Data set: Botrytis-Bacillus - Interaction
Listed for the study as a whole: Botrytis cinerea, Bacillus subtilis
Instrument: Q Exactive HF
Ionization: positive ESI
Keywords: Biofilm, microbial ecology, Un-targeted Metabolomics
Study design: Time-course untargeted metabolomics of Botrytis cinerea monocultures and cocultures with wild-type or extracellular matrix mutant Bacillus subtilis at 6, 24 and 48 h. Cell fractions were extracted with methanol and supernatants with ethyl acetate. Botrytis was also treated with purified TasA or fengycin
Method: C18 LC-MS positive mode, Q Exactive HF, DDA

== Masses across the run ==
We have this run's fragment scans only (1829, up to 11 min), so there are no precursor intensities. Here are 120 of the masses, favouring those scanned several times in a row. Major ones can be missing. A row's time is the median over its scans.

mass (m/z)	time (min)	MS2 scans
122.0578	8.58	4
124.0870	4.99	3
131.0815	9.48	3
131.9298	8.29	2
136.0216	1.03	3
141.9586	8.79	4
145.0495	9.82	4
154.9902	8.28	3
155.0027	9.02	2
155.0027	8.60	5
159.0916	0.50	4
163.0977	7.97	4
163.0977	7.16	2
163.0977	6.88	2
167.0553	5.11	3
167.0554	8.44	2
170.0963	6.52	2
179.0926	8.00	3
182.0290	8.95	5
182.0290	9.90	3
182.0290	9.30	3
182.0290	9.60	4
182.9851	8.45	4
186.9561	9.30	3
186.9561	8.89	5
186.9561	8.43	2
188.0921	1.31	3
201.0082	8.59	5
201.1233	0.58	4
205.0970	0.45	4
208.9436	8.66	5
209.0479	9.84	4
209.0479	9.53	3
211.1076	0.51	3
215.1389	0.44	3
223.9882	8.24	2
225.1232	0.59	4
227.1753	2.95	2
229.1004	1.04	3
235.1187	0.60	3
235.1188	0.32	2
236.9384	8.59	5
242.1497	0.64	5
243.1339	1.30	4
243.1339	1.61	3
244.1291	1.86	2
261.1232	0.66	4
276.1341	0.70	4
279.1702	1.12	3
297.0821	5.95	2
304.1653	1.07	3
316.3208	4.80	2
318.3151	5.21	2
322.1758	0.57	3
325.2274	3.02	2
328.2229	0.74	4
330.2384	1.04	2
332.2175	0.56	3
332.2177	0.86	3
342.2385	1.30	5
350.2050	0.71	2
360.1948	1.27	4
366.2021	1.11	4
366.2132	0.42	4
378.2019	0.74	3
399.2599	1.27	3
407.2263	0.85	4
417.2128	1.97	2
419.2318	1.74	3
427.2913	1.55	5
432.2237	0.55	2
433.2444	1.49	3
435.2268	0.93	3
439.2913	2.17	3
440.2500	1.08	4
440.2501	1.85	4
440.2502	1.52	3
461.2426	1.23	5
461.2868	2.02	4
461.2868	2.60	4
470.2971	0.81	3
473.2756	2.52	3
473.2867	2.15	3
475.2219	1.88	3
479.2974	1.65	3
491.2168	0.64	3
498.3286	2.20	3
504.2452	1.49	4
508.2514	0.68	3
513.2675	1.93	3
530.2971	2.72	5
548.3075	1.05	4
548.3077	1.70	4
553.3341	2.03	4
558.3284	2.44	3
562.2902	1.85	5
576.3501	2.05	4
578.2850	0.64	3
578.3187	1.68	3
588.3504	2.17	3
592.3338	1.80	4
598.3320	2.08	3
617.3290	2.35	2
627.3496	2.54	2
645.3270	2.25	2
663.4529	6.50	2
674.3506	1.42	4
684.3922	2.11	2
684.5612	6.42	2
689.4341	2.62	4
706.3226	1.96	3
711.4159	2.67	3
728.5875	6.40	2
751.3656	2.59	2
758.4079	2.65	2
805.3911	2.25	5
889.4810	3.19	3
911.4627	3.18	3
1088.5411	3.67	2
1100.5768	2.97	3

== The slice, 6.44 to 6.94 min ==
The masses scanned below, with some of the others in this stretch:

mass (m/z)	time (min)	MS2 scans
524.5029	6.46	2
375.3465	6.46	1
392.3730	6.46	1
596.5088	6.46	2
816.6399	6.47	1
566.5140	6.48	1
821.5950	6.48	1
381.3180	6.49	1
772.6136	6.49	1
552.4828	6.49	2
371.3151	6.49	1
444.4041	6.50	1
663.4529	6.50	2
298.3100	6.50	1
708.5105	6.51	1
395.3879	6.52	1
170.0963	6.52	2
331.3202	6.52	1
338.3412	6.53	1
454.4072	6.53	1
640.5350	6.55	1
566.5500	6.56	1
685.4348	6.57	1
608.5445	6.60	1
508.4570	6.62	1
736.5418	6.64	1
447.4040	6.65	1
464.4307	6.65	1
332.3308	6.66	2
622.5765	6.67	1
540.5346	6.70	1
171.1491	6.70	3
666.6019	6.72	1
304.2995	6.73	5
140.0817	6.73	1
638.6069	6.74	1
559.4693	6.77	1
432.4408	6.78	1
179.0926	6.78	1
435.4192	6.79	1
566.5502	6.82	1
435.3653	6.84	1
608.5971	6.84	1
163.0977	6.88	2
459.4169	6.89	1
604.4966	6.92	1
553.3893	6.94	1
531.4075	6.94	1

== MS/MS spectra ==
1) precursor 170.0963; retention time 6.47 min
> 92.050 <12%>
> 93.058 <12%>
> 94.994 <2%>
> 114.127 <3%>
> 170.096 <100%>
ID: Ion formula C12H12N+; adduct and structure open. Likely class: Benzene and substituted derivatives.
Peak assignments:
- 170.096 = C12H12N+ precursor
- 93.058 = C6H7N+•
- 92.050 = C6H6N+ (C6H6 lost)

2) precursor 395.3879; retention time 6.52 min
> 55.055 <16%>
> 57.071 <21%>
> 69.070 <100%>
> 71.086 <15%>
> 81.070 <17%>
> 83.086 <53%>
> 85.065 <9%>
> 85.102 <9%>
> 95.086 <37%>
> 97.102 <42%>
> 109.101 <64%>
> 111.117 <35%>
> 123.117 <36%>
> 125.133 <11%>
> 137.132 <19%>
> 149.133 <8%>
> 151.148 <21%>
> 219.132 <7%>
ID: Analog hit: FA 22:1 | [M+H]+ | delta +56.0626 | +C4H8. (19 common, 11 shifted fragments) Formula C26H50O2, [M+H]+. Most simply C4H8 more (longer chain), position undetermined. The link is tentative.
Peak assignments:
- 151.148 = C11H19+
- 149.133 = C11H17+
- 137.132 = C10H17+
- 125.133 = C9H17+
- 123.117 = C9H15+
- 111.117 = C8H15+
- 109.101 = C8H13+
- 97.102 = C7H13+
- 95.086 = C7H11+
- 85.102 = C6H13+
- 85.065 = C5H9O+
- 83.086 = C6H11+
- 81.070 = C6H9+
- 71.086 = C5H11+
- 69.070 = C5H9+
- 57.071 = C4H9+
- 55.055 = C4H7+

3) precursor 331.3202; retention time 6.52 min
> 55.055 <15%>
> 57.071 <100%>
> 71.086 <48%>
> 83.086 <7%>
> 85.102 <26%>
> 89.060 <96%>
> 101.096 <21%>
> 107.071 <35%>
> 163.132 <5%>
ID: C20H43O3+; most likely C20H42O3 as [M+H]+. No structure assigned. Likely class: Organooxygen compounds.
Chance of each structure for C20H42O3 [M+H]+:
- 1-[2-(2-butoxyethoxy)ethoxy]dodecane, CCCCCCCCCCCCOCCOCCOCCCC (49%)
- 2-(2-hexadecoxyethoxy)ethanol, CCCCCCCCCCCCCCCCOCCOCCO (9%)
- none of these (42%)
Peak assignments:
- 163.132 = C8H19O3+
- 107.071 = C4H11O3+
- 101.096 = C6H13O+
- 85.102 = C6H13+
- 83.086 = C6H11+
- 71.086 = C5H11+
- 57.071 = C4H9+
- 55.055 = C4H7+

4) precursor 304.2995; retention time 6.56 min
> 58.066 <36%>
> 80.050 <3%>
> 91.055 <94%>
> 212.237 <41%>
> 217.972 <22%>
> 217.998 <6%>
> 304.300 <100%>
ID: Benzododecinium, CCCCCCCCCCCC[N+](C)(C)Cc1ccccc1 or a close isomer (C21H38N, [M]+). Likely class: Benzene and substituted derivatives.
Peak assignments:
- 304.300 = C21H38N+ precursor
- 212.237 = C14H30N+ (C7H8 lost)
- 91.055 = C7H7+
- 58.066 = C3H8N+

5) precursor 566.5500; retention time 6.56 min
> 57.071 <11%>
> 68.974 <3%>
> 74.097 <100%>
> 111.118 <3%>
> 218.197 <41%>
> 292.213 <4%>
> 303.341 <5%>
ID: Ion formula C36H72NO3+; adduct and structure open.
Peak assignments:
- 74.097 = C4H12N+
- 57.071 = C4H9+

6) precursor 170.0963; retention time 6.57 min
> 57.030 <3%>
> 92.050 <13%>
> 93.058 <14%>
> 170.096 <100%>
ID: Ion formula C12H12N+; adduct and structure open.
Peak assignments:
- 170.096 = C12H12N+ precursor
- 93.058 = C6H7N+•
- 92.050 = C6H6N+ (C6H6 lost)

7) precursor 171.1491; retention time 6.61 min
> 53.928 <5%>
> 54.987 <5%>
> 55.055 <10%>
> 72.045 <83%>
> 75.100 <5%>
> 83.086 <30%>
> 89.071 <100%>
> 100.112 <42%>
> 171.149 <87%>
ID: C9H19N2O+; most likely C9H18N2O as [M+H]+. No structure assigned.
Peak assignments:
- 171.149 = C9H19N2O+ precursor
- 100.112 = C6H14N+ (C3H5NO lost)
- 89.071 = C3H9N2O+ (C6H10 lost)
- 83.086 = C6H11+ (C3H8N2O lost)
- 72.045 = C3H6NO+ (C6H13N lost)
- 55.055 = C4H7+

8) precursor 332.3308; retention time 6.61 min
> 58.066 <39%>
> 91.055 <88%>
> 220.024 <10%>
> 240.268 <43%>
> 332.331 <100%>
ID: Benzyl-dimethyl-tetradecylammonium, CCCCCCCCCCCCCC[N+](C)(C)Cc1ccccc1 or a close isomer (C23H42N, [M]+). Likely class: Benzene and substituted derivatives.
Peak assignments:
- 332.331 = C23H42N+ precursor
- 240.268 = C16H34N+ (C7H8 lost)
- 91.055 = C7H7+
- 58.066 = C3H8N+

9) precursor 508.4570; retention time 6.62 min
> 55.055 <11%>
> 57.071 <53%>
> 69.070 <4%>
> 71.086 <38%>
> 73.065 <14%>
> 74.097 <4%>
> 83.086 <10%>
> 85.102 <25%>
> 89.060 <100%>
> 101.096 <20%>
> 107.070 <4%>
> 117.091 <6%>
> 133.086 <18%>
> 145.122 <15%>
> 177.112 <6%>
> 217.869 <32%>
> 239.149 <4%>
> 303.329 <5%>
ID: C28H62NO6+; most likely C28H58O6 as [M+NH4]+. No structure assigned. Likely class: Organooxygen compounds.
Chance of each structure for C28H58O6 [M+NH4]+:
- 2-[2-[2-[2-(2-octadecoxyethoxy)ethoxy]ethoxy]ethoxy]ethanol, CCCCCCCCCCCCCCCCCCOCCOCCOCCOCCOCCO (49%)
- none of these (51%)
Peak assignments:
- 145.122 = C8H17O2+
- 117.091 = C6H13O2+
- 101.096 = C6H13O+
- 85.102 = C6H13+
- 83.086 = C6H11+
- 73.065 = C4H9O+
- 71.086 = C5H11+
- 69.070 = C5H9+
- 57.071 = C4H9+
- 55.055 = C4H7+

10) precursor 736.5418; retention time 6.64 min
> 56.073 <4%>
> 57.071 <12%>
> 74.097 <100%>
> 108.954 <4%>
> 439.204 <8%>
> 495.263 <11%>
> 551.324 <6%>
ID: Best ion formula, uncertain: C51H71NNaO+. A better scan would help confirm this.
Peak assignments:
- 439.204 = C31H28NaO+
- 74.097 = C4H12N+
- 57.071 = C4H9+

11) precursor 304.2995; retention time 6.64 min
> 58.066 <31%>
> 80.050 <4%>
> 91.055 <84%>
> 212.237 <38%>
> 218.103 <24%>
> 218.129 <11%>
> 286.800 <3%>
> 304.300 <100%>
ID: Benzododecinium, CCCCCCCCCCCC[N+](C)(C)Cc1ccccc1 or a close isomer (C21H38N, [M]+). Likely class: Benzene and substituted derivatives.
Peak assignments:
- 304.300 = C21H38N+ precursor
- 212.237 = C14H30N+ (C7H8 lost)
- 91.055 = C7H7+
- 80.050 = C5H6N+
- 58.066 = C3H8N+

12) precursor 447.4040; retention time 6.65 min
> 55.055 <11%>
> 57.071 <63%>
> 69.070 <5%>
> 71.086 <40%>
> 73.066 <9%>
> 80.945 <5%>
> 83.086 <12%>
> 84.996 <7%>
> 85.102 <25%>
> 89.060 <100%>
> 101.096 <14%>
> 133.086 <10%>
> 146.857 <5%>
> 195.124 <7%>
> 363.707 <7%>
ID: Tentatively 2-[2-[2-(2-octadecoxyethoxy)ethoxy]ethoxy]ethanol, CCCCCCCCCCCCCCCCCCOCCOCCOCCOCCO or a related isomer (C26H54O5, [M+H]+). Likely class: Organooxygen compounds.
Peak assignments:
- 101.096 = C6H13O+
- 85.102 = C6H13+
- 83.086 = C6H11+
- 73.066 = C4H9O+
- 71.086 = C5H11+
- 69.070 = C5H9+
- 57.071 = C4H9+
- 55.055 = C4H7+

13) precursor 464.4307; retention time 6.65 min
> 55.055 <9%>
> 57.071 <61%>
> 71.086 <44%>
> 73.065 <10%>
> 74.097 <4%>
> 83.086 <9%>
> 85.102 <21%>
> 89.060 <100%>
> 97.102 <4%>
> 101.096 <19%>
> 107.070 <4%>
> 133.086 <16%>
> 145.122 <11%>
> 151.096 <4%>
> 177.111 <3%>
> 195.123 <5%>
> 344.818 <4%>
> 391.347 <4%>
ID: Comes out with scan 12, and together they fit one molecule, C26H54O5, as [M+H]+ there and [M+NH4]+ here. The ion is then C26H58NO5+.
Chance of each structure for C26H54O5 [M+NH4]+:
- CCCCCCCCCCCCCCOCCOCCOCCOCCOCCCC (in silico) (20%)
- none of these (80%)
Peak assignments:
- 195.123 = C8H19O5+
- 145.122 = C8H17O2+
- 101.096 = C6H13O+
- 97.102 = C7H13+
- 85.102 = C6H13+
- 83.086 = C6H11+
- 73.065 = C4H9O+
- 71.086 = C5H11+
- 57.071 = C4H9+
- 55.055 = C4H7+

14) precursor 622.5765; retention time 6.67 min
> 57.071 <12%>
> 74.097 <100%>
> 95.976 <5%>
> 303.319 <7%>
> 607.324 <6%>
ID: Best ion formula, uncertain: C39H76NO4+.
Peak assignments:
- 57.071 = C4H9+

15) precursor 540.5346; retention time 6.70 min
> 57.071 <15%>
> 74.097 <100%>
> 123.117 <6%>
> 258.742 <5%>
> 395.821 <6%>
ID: Ion formula C34H70NO3+; adduct and structure open.
Peak assignments:
- 123.117 = C9H15+
- 74.097 = C4H12N+
- 57.071 = C4H9+

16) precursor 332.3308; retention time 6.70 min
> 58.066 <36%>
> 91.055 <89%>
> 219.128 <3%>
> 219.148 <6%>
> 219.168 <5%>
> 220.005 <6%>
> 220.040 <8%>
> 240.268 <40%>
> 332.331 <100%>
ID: Benzyl-dimethyl-tetradecylammonium, CCCCCCCCCCCCCC[N+](C)(C)Cc1ccccc1 or a close isomer (C23H42N, [M]+). Likely class: Benzene and substituted derivatives.
Peak assignments:
- 332.331 = C23H42N+ precursor
- 240.268 = C16H34N+ (C7H8 lost)
- 91.055 = C7H7+
- 58.066 = C3H8N+

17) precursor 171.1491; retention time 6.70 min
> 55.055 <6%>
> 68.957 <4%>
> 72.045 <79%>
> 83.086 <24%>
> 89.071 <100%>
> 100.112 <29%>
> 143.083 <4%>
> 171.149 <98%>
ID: C9H19N2O+; most likely C9H18N2O as [M+H]+. No structure assigned.
Chance of each structure for C9H18N2O [M+H]+:
- 3-Cyclohexyl-1,1-dimethylurea, CN(C)C(=O)NC1CCCCC1 (28%)
- none of these (72%)
Peak assignments:
- 171.149 = C9H19N2O+ precursor
- 100.112 = C6H14N+ (C3H5NO lost)
- 89.071 = C3H9N2O+ (C6H10 lost)
- 83.086 = C6H11+ (C3H8N2O lost)
- 72.045 = C3H6NO+ (C6H13N lost)
- 55.055 = C4H7+

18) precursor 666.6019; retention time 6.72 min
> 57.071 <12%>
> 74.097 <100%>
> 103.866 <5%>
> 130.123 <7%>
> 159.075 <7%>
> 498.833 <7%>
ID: Small ions: 130.123 C7H16NO+, 74.097 C4H12N+. Tentative formulas, best first: C41H80NO5+ 0.60.

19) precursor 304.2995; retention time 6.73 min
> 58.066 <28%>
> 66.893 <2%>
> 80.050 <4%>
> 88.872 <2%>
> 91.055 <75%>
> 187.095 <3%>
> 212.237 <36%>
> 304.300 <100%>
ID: Benzododecinium, CCCCCCCCCCCC[N+](C)(C)Cc1ccccc1 or a close isomer (C21H38N, [M]+). Likely class: Benzene and substituted derivatives.
Peak assignments:
- 304.300 = C21H38N+ precursor
- 212.237 = C14H30N+ (C7H8 lost)
- 91.055 = C7H7+
- 80.050 = C5H6N+
- 58.066 = C3H8N+

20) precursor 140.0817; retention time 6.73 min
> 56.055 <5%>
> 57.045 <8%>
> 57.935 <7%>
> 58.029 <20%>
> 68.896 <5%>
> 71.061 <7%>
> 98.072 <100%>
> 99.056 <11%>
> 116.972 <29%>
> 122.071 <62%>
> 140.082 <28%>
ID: C6H10N3O+; most likely C6H9N3O as [M+H]+. No structure assigned. Likely class: Organonitrogen compounds.
Chance of each structure for C6H9N3O [M+H]+:
- N-(1-methylpyrazol-4-yl)acetamide, CC(=O)Nc1cnn(C)c1 (7%)
- N-(2-methyl-1H-imidazol-5-yl)acetamide, CC(=O)Nc1cnc(C)[nH]1 (6%)
- none of these (87%)
Peak assignments:
- 140.082 = C6H10N3O+ precursor
- 122.071 = C6H8N3+ (H2O lost)
- 99.056 = C4H7N2O+ (C2H3N lost)
- 98.072 = C4H8N3+ (C2H2O lost)
- 71.061 = C3H7N2+ (C3H3NO lost)
- 58.029 = C2H4NO+ (C4H6N2 lost)
- 57.045 = C2H5N2+ (C4H5NO lost)

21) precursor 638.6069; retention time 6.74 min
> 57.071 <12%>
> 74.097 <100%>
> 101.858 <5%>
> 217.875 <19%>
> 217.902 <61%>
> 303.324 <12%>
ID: Best ion formula, uncertain: C40H80NO4+.
Peak assignments:
- 57.071 = C4H9+

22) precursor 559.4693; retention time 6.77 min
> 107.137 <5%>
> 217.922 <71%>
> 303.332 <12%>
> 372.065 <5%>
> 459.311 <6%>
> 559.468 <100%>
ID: Ion formula C34H64NaO4+; adduct and structure open. Another ion of the same compound would help confirm this.

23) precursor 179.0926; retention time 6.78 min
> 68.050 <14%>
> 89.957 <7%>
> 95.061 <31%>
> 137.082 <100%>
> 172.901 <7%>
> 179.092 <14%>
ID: C8H11N4O+; most likely C8H10N4O as [M+H]+. No structure assigned.
Peak assignments:
- 179.092 = C8H11N4O+ precursor
- 137.082 = C6H9N4+ (C2H2O lost)
- 95.061 = C5H7N2+ (C3H4N2O lost)
- 68.050 = C4H6N+

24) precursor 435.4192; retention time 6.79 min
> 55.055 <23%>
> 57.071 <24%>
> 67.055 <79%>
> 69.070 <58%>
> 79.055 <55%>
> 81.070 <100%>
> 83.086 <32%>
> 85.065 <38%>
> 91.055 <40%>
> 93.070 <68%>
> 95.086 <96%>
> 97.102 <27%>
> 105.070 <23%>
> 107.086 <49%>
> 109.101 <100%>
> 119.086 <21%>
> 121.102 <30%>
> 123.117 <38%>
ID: C29H55O2+; most likely C29H54O2 as [M+H]+. No structure assigned.
Peak assignments:
- 123.117 = C9H15+
- 121.102 = C9H13+
- 119.086 = C9H11+
- 109.101 = C8H13+
- 107.086 = C8H11+
- 105.070 = C8H9+
- 97.102 = C7H13+
- 95.086 = C7H11+
- 93.070 = C7H9+
- 91.055 = C7H7+
- 85.065 = C5H9O+
- 83.086 = C6H11+
- 81.070 = C6H9+
- 79.055 = C6H7+
- 69.070 = C5H9+
- 67.055 = C5H7+
- 57.071 = C4H9+
- 55.055 = C4H7+

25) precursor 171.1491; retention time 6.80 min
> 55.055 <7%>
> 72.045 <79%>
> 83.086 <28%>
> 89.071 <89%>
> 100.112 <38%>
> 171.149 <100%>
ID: C9H19N2O+; most likely C9H18N2O as [M+H]+. No structure assigned.
Peak assignments:
- 171.149 = C9H19N2O+ precursor
- 100.112 = C6H14N+ (C3H5NO lost)
- 89.071 = C3H9N2O+ (C6H10 lost)
- 83.086 = C6H11+ (C3H8N2O lost)
- 72.045 = C3H6NO+ (C6H13N lost)
- 55.055 = C4H7+

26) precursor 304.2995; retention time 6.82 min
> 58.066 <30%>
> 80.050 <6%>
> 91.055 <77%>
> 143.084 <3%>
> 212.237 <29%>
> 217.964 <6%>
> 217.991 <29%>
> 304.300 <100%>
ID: Benzododecinium, CCCCCCCCCCCC[N+](C)(C)Cc1ccccc1 or a close isomer (C21H38N, [M]+). Likely class: Benzene and substituted derivatives.
Peak assignments:
- 304.300 = C21H38N+ precursor
- 212.237 = C14H30N+ (C7H8 lost)
- 91.055 = C7H7+
- 80.050 = C5H6N+
- 58.066 = C3H8N+

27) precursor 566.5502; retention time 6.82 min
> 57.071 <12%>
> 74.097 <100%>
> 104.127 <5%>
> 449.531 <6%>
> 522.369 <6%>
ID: Ion formula C36H72NO3+; adduct and structure open.
Peak assignments:
- 74.097 = C4H12N+
- 57.071 = C4H9+

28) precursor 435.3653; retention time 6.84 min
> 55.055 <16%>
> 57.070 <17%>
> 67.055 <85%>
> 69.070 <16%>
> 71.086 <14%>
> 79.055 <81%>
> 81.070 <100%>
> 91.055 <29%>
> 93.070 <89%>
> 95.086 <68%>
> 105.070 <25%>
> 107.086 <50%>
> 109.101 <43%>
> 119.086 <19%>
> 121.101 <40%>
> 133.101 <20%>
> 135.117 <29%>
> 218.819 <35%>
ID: Small ions: 135.117 C10H15+, 133.101 C10H13+, 121.101 C9H13+, 119.086 C9H11+, 109.101 C8H13+, 107.086 C8H11+, 105.070 C8H9+, 95.086 C7H11+, 93.070 C7H9+, 91.055 C7H7+, 81.070 C6H9+, 79.055 C6H7+, 71.086 C5H11+, 69.070 C5H9+, 57.070 C4H9+, 55.055 C4H7+.

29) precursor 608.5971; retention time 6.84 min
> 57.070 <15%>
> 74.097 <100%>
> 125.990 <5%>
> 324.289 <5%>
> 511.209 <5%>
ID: Ion formula C39H78NO3+; adduct and structure open.
Peak assignments:
- 74.097 = C4H12N+
- 57.070 = C4H9+

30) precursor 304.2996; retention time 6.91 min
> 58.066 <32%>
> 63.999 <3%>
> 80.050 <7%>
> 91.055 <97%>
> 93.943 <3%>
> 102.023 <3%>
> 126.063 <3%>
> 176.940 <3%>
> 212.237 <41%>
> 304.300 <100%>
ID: Benzododecinium, CCCCCCCCCCCC[N+](C)(C)Cc1ccccc1 or a close isomer (C21H38N, [M]+). Likely class: Benzene and substituted derivatives.
Peak assignments:
- 304.300 = C21H38N+ precursor
- 212.237 = C14H30N+ (C7H8 lost)
- 91.055 = C7H7+
- 80.050 = C5H6N+
- 58.066 = C3H8N+

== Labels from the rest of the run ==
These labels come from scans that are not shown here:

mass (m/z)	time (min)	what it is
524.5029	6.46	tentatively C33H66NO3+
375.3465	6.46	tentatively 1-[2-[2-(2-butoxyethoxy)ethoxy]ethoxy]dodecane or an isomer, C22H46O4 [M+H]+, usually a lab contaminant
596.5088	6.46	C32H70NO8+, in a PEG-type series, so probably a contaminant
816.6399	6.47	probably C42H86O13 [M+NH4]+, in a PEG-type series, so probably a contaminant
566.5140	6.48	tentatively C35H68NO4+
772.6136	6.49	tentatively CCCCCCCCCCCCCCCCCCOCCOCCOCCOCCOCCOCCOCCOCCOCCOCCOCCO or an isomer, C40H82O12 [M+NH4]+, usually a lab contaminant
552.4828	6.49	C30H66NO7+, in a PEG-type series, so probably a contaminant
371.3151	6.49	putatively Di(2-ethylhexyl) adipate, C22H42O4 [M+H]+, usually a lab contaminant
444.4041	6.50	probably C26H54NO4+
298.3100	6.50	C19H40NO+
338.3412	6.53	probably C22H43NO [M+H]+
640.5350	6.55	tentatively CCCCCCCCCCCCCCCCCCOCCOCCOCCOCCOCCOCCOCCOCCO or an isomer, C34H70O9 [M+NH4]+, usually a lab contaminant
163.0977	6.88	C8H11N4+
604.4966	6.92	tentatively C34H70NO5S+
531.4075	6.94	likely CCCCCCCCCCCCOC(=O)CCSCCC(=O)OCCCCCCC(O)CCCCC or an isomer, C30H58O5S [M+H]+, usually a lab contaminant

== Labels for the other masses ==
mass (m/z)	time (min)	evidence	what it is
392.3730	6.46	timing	probably [M+NH4]+ of the molecule that gives 375.3465 (C22H46O4), usually a lab contaminant
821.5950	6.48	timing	probably [M+Na]+ of the molecule that gives 816.6399 (C42H86O13), in a PEG-type series, so probably a contaminant
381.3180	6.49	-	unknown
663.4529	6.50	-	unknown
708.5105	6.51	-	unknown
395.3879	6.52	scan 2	probably C26H50O2 [M+H]+
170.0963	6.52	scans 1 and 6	C12H12N+
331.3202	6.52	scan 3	probably C20H42O3 [M+H]+, in a PEG-type series, so probably a contaminant
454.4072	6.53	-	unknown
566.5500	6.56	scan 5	C36H72NO3+
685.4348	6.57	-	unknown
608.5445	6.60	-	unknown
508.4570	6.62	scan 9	probably C28H58O6 [M+NH4]+, in a PEG-type series, so probably a contaminant
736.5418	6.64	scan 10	tentatively C51H71NNaO+
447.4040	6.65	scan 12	tentatively 2-[2-[2-(2-octadecoxyethoxy)ethoxy]ethoxy]ethanol or an isomer, C26H54O5 [M+H]+, usually a lab contaminant
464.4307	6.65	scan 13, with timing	probably [M+NH4]+ of the molecule that gives 447.4040 (C26H54O5), usually a lab contaminant
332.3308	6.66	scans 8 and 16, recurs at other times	Benzyl-dimethyl-tetradecylammonium or an isomer, C23H42N [M]+, usually a lab contaminant (perhaps background, or a peak's tail)
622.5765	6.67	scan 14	tentatively C39H76NO4+
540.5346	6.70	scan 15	C34H70NO3+
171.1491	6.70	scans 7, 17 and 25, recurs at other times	probably C9H18N2O [M+H]+ (perhaps background, or a peak's tail)
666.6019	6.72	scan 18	unknown
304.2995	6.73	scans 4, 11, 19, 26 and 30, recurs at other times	Benzododecinium or an isomer, C21H38N [M]+, usually a lab contaminant (perhaps background, or a peak's tail)
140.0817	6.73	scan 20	probably C6H9N3O [M+H]+
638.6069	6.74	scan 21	tentatively C40H80NO4+
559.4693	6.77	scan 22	probably C34H64NaO4+
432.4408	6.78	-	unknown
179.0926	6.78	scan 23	probably C8H10N4O [M+H]+
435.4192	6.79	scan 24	probably C29H54O2 [M+H]+
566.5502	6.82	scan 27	C36H72NO3+
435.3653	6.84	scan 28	unknown
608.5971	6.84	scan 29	C39H78NO3+
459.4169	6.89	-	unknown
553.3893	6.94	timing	probably [M+Na]+ of the molecule that gives 531.4075 (likely CCCCCCCCCCCCOC(=O)CCSCCC(=O)OCCCCCCC(O)CCCCC or an isomer), usually a lab contaminant

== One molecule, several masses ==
- At 6.46 min, 2 masses probably come from one molecule, tentatively 1-[2-[2-(2-butoxyethoxy)ethoxy]ethoxy]dodecane or an isomer (C22H46O4), usually a lab contaminant: 375.3465 [M+H]+ and 392.3730 [M+NH4]+.
- At 6.47 min, 2 masses probably come from one molecule, C42H86O13, in a PEG-type series, so probably a contaminant: 816.6399 [M+NH4]+ and 821.5950 [M+Na]+.
- At 6.65 min, 2 masses probably come from one molecule, tentatively 2-[2-[2-(2-octadecoxyethoxy)ethoxy]ethoxy]ethanol or an isomer (C26H54O5), usually a lab contaminant: 447.4040 [M+H]+ and 464.4307 [M+NH4]+.
- At 6.94 min, 2 masses probably come from one molecule, likely CCCCCCCCCCCCOC(=O)CCSCCC(=O)OCCCCCCC(O)CCCCC or an isomer (C30H58O5S), usually a lab contaminant: 531.4075 [M+H]+ and 553.3893 [M+Na]+.